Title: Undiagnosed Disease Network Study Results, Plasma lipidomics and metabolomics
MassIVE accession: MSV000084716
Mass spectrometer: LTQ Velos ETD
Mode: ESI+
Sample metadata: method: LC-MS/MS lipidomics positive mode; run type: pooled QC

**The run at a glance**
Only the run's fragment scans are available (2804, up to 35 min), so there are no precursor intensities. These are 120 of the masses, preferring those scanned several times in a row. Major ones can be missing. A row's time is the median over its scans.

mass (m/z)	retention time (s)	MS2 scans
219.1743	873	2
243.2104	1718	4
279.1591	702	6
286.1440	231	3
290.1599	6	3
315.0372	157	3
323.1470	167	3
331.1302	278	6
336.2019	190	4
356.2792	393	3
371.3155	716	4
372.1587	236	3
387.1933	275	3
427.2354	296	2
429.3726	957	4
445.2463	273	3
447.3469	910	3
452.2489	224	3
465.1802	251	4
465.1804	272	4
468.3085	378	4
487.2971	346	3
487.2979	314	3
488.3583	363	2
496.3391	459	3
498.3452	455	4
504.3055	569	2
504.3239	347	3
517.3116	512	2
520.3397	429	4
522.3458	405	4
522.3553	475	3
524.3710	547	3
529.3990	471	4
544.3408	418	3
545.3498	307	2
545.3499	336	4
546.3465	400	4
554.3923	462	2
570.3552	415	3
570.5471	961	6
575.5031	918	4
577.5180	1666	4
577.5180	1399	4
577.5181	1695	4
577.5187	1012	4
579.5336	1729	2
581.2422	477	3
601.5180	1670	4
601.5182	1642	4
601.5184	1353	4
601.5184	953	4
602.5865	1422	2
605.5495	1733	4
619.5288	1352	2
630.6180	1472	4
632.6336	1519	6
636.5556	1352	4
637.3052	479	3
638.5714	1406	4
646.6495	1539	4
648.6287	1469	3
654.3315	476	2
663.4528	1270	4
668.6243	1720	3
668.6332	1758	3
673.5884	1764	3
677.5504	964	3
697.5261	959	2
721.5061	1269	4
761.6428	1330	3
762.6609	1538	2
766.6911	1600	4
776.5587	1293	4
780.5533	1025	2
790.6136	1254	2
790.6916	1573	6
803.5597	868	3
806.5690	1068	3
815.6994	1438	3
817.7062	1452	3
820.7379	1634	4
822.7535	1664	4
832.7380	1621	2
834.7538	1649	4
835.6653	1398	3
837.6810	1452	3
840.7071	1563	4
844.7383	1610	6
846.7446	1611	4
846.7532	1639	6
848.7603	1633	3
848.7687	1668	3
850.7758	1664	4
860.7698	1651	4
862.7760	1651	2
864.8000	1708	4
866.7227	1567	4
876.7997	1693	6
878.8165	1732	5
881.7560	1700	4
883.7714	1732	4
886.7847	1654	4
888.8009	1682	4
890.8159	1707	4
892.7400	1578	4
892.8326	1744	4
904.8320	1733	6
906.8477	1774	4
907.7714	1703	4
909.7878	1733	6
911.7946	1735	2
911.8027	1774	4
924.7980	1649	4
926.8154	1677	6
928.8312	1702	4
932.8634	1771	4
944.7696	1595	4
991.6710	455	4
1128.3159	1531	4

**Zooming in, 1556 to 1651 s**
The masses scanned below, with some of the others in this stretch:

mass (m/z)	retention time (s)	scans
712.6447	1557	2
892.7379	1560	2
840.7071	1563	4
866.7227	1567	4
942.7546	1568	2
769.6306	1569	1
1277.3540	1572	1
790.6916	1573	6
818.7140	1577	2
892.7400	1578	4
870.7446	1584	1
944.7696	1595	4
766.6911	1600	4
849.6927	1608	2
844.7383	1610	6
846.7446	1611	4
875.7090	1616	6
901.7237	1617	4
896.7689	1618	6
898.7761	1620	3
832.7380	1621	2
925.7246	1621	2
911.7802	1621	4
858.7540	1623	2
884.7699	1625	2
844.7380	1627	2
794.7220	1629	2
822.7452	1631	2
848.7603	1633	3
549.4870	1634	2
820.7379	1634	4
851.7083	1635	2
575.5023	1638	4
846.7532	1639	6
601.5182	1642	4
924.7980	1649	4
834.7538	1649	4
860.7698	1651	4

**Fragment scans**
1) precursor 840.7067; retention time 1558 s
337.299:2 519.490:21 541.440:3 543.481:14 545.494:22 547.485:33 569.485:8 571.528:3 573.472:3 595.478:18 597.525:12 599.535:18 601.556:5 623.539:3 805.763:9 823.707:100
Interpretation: Ion formula probably C53H94NO6+. A better scan would help confirm this.
Annotated peaks: 519.490 = C38H63+; 545.494 = C36H65O3+; 597.525 = C40H69O3+; 601.556 = C40H73O3+; 823.707 = C53H93NO5+•

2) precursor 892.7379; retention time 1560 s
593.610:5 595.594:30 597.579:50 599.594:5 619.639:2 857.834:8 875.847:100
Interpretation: Ion formula probably C57H98NO6+. Some main peaks are unassigned, so the spectrum may be mixed.

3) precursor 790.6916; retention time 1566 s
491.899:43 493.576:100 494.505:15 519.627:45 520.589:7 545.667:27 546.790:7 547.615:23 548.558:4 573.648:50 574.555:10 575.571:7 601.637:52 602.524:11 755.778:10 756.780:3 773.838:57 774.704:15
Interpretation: Ion formula probably C49H92NO6+.

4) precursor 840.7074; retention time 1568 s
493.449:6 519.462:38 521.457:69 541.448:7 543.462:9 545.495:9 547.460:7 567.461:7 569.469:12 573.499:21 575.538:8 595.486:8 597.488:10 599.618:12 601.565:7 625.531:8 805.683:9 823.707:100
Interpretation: Ion formula probably C53H94NO6+. Likely class: Glycerolipids.
Annotated peaks: 519.462 = C30H63O6+; 521.457 = C33H61O4+; 541.448 = C32H61O6+; 543.462 = C32H63O6+; 545.495 = C36H65O3+; 567.461 = C34H63O6+; 575.538 = C38H71O3+; 597.488 = C39H65O4+; 823.707 = C53H93NO5+•

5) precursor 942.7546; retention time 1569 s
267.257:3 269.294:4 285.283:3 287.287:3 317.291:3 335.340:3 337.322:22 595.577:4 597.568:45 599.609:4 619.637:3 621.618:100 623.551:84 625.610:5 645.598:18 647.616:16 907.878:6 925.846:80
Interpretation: Ion formula probably C61H100NO6+. Likely class: Glycerolipids.
Annotated peaks: 621.618 = C41H81O3+; 645.598 = C46H77O+

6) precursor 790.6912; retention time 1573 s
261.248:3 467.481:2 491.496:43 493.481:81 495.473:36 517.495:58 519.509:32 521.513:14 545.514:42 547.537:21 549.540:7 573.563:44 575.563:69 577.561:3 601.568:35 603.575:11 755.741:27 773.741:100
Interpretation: Ion formula probably C49H92NO6+.

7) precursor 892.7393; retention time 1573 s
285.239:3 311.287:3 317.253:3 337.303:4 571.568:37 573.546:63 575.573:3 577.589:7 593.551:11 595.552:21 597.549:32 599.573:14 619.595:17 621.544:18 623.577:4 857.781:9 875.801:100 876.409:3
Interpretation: Ion formula probably C57H98NO6+.
Annotated peaks: 571.568 = C36H75O4+; 573.546 = C35H73O5+; 593.551 = C38H73O4+; 597.549 = C40H71NO2+•; 621.544 = C39H73O5+

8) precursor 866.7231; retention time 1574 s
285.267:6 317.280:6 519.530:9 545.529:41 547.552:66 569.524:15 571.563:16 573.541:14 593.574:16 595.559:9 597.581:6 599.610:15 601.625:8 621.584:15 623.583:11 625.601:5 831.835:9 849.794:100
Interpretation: Ion formula probably C55H96NO6+.

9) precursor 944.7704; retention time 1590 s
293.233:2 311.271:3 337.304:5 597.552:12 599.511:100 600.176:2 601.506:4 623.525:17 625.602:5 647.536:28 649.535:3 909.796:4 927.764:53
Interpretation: Ion formula C61H102NO6+; adduct and structure open. Likely class: Glycerolipids.
Annotated peaks: 623.525 = C38H71O6+; 927.764 = C61H101NO5+•

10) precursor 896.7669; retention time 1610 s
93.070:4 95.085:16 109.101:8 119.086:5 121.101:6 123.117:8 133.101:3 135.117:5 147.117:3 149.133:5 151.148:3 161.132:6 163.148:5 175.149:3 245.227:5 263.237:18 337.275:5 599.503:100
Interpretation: Level 3: TG 54:6 | C57H98O6 | [M+NH4]+. Sum composition; the individual chains are not resolved.
Annotated peaks: 93.070 = C7H9+; 95.085 = C7H11+; 109.101 = C8H13+; 119.086 = C9H11+; 121.101 = C9H13+; 123.117 = C9H15+; 135.117 = C10H15+; 149.133 = C11H17+; 161.132 = C12H17+; 163.148 = C12H19+; 245.227 = C18H29+; 263.237 = C18H31O+; 337.275 = C21H37O3+; 599.503 = C39H67O4+

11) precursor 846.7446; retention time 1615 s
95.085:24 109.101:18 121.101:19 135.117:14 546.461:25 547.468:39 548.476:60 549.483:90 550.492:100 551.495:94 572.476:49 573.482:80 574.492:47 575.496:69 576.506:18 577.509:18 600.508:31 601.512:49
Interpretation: Ion formula probably C53H98NO6+. What was isolated is the M+2 isotope of that ion.

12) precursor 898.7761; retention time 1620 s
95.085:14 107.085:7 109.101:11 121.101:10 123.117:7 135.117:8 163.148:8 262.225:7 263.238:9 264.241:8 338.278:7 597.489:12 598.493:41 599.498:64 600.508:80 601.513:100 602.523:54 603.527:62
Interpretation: Ion formula C57H102NO6+; adduct and structure open. What was isolated is the M+2 isotope of that ion.

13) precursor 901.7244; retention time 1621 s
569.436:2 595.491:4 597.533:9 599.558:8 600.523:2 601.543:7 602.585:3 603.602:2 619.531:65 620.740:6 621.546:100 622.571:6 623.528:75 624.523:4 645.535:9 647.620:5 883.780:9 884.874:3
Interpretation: Appears at about the same time as scan 10, and together they fit one molecule, C57H98O6, as [M+NH4]+ there and [M+Na]+ here. The ion is then C57H98NaO6+.
Annotated peaks: 599.558 = C37H75O5+; 601.543 = C36H73O6+; 619.531 = C39H71O5+; 621.546 = C39H73O5+

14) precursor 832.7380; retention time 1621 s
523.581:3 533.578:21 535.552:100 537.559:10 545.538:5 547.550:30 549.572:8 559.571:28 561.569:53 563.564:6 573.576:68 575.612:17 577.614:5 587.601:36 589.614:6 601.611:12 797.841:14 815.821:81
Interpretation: Ion formula probably C52H98NO6+.

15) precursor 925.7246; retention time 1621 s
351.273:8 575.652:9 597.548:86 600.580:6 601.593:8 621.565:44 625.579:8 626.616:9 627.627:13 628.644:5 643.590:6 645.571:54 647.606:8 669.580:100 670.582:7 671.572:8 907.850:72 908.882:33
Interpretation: Ion formula C59H98NaO6+; adduct and structure open. A better scan would help confirm this.

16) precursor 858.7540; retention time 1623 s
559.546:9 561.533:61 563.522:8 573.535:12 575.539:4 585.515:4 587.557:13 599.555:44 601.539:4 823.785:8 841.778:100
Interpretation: Ion formula probably C54H100NO6+. Some main peaks are unassigned, so the spectrum may be mixed.

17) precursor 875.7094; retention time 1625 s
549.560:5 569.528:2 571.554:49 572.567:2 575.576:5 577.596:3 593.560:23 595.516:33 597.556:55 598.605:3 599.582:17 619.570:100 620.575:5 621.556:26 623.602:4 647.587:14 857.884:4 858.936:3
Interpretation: Ion formula C55H96NaO6+; adduct and structure open. A better scan would help confirm this.

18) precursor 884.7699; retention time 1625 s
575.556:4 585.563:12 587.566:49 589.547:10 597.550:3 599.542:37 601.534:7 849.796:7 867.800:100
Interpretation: Ion formula probably C56H102NO6+. Some main peaks are unassigned, so the spectrum may be mixed.

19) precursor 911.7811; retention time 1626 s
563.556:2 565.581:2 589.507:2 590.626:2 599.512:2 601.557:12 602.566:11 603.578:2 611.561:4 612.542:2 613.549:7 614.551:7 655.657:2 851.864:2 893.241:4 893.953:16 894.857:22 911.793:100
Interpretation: Ion formula C57H103N2O6+; adduct and structure open. This ion alone may not settle the call.
Annotated peaks: 563.556 = C41H71+; 590.626 = C40H80NO+; 601.557 = C40H73O3+; 602.566 = C43H72N+; 611.561 = C38H75O5+; 613.549 = C36H73N2O5+; 614.551 = C40H72NO3+

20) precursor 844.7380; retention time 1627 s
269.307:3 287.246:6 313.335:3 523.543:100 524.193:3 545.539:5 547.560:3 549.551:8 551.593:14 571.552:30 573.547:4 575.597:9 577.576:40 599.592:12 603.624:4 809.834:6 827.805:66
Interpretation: Ion formula probably C53H98NO6+.

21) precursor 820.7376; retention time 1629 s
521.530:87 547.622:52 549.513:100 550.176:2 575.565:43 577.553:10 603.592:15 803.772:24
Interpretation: Ion formula probably C51H98NO6+.
Annotated peaks: 521.530 = C35H69O2+; 577.553 = C38H73O3+

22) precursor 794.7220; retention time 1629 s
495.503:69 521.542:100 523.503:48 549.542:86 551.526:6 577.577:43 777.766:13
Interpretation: Ion formula probably C49H96NO6+. A better scan would help confirm this.

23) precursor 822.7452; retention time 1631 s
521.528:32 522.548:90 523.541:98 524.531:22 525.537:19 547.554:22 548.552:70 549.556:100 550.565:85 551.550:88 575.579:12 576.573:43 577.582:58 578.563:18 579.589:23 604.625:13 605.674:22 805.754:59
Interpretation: Ion formula C51H98NO6+; adduct and structure open. What was isolated is the M+2 isotope of that ion.

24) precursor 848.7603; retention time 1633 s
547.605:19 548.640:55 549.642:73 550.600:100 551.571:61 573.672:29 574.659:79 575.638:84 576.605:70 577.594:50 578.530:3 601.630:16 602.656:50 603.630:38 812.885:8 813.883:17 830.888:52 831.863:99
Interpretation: Ion formula probably C53H100NO6+. What was isolated is the M+2 isotope of that ion.

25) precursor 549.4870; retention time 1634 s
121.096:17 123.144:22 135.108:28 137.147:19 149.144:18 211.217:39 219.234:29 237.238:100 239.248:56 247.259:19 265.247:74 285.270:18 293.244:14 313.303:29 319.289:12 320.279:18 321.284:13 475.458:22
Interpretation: Ion formula C35H65O4+; adduct and structure open. A better scan would help confirm this. Some main peaks are unassigned, so the spectrum may be mixed.

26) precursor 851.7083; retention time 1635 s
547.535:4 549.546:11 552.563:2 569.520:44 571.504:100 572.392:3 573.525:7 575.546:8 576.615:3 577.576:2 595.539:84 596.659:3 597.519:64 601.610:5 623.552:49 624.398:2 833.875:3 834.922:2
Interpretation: Ion formula C53H96NaO6+; adduct and structure open. A better scan would help confirm this.

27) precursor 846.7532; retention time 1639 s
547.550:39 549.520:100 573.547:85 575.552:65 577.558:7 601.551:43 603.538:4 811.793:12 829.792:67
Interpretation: Ion formula C53H100NO6+; adduct and structure open. A better scan would help confirm this.

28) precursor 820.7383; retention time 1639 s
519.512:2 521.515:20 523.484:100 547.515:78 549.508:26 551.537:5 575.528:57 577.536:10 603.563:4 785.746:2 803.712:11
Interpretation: Ion formula probably C51H98NO6+.

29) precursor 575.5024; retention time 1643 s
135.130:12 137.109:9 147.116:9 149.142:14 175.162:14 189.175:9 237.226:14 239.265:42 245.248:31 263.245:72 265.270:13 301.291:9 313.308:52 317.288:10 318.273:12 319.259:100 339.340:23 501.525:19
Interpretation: Ion formula probably C37H67O4+. A better scan would help confirm this. Some main peaks are unassigned, so the spectrum may be mixed.

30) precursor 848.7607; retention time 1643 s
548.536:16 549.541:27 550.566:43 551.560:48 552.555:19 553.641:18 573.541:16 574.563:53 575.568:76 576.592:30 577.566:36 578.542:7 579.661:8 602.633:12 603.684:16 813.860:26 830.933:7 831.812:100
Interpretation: Ion formula probably C53H100NO6+. What was isolated is the M+2 isotope of that ion.

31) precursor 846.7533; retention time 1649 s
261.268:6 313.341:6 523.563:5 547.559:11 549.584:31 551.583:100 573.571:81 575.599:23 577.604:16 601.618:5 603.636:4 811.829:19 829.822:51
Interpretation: Ion formula probably C53H100NO6+. A better scan would help confirm this.

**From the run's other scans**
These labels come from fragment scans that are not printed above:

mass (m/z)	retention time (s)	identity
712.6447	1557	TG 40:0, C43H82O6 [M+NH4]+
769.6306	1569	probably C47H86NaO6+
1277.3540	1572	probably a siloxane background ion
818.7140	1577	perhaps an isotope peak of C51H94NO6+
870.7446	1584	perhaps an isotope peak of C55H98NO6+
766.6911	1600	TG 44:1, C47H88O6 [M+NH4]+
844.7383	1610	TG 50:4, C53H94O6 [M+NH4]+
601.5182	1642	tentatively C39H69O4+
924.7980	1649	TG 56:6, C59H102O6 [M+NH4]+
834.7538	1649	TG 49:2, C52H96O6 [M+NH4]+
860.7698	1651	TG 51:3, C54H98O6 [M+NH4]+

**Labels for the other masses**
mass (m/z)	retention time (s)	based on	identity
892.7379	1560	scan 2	tentatively C57H98NO6+ (the spectrum may be mixed)
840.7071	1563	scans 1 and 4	tentatively C53H94NO6+
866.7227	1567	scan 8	tentatively C55H96NO6+
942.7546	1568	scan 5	tentatively C61H100NO6+
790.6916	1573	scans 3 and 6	tentatively C49H92NO6+
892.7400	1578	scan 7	tentatively C57H98NO6+
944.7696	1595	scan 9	C61H102NO6+
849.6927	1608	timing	probably [M+Na]+ of the molecule that gives 844.7383 (TG 50:4)
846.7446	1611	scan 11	perhaps an isotope peak of C53H98NO6+
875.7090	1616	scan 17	probably C55H96NaO6+
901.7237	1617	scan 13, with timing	probably [M+Na]+ of the molecule that gives 896.7689 (TG 54:6)
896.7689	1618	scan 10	TG 54:6, C57H98O6 [M+NH4]+
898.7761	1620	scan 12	perhaps an isotope peak of C57H102NO6+
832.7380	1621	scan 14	tentatively C52H98NO6+
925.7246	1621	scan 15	probably C59H98NaO6+
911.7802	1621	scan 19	probably C57H103N2O6+
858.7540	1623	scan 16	tentatively C54H100NO6+ (the spectrum may be mixed)
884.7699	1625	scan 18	tentatively C56H102NO6+ (the spectrum may be mixed)
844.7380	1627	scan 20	tentatively C53H98NO6+
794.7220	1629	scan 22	tentatively C49H96NO6+
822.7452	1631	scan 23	perhaps an isotope peak of C51H98NO6+
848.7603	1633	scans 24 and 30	perhaps an isotope peak of C53H100NO6+
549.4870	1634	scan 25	probably C35H65O4+ (the spectrum may be mixed)
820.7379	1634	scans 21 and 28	tentatively C51H98NO6+
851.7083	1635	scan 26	probably C53H96NaO6+
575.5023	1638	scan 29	tentatively C37H67O4+ (the spectrum may be mixed)
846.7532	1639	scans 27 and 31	probably C53H100NO6+

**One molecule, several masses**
- At 1610 s, 2 masses probably come from one molecule, TG 50:4 (C53H94O6): 844.7383 [M+NH4]+ and 849.6927 [M+Na]+.
- At 1618 s, 2 masses probably come from one molecule, TG 54:6 (C57H98O6): 896.7689 [M+NH4]+ and 901.7237 [M+Na]+.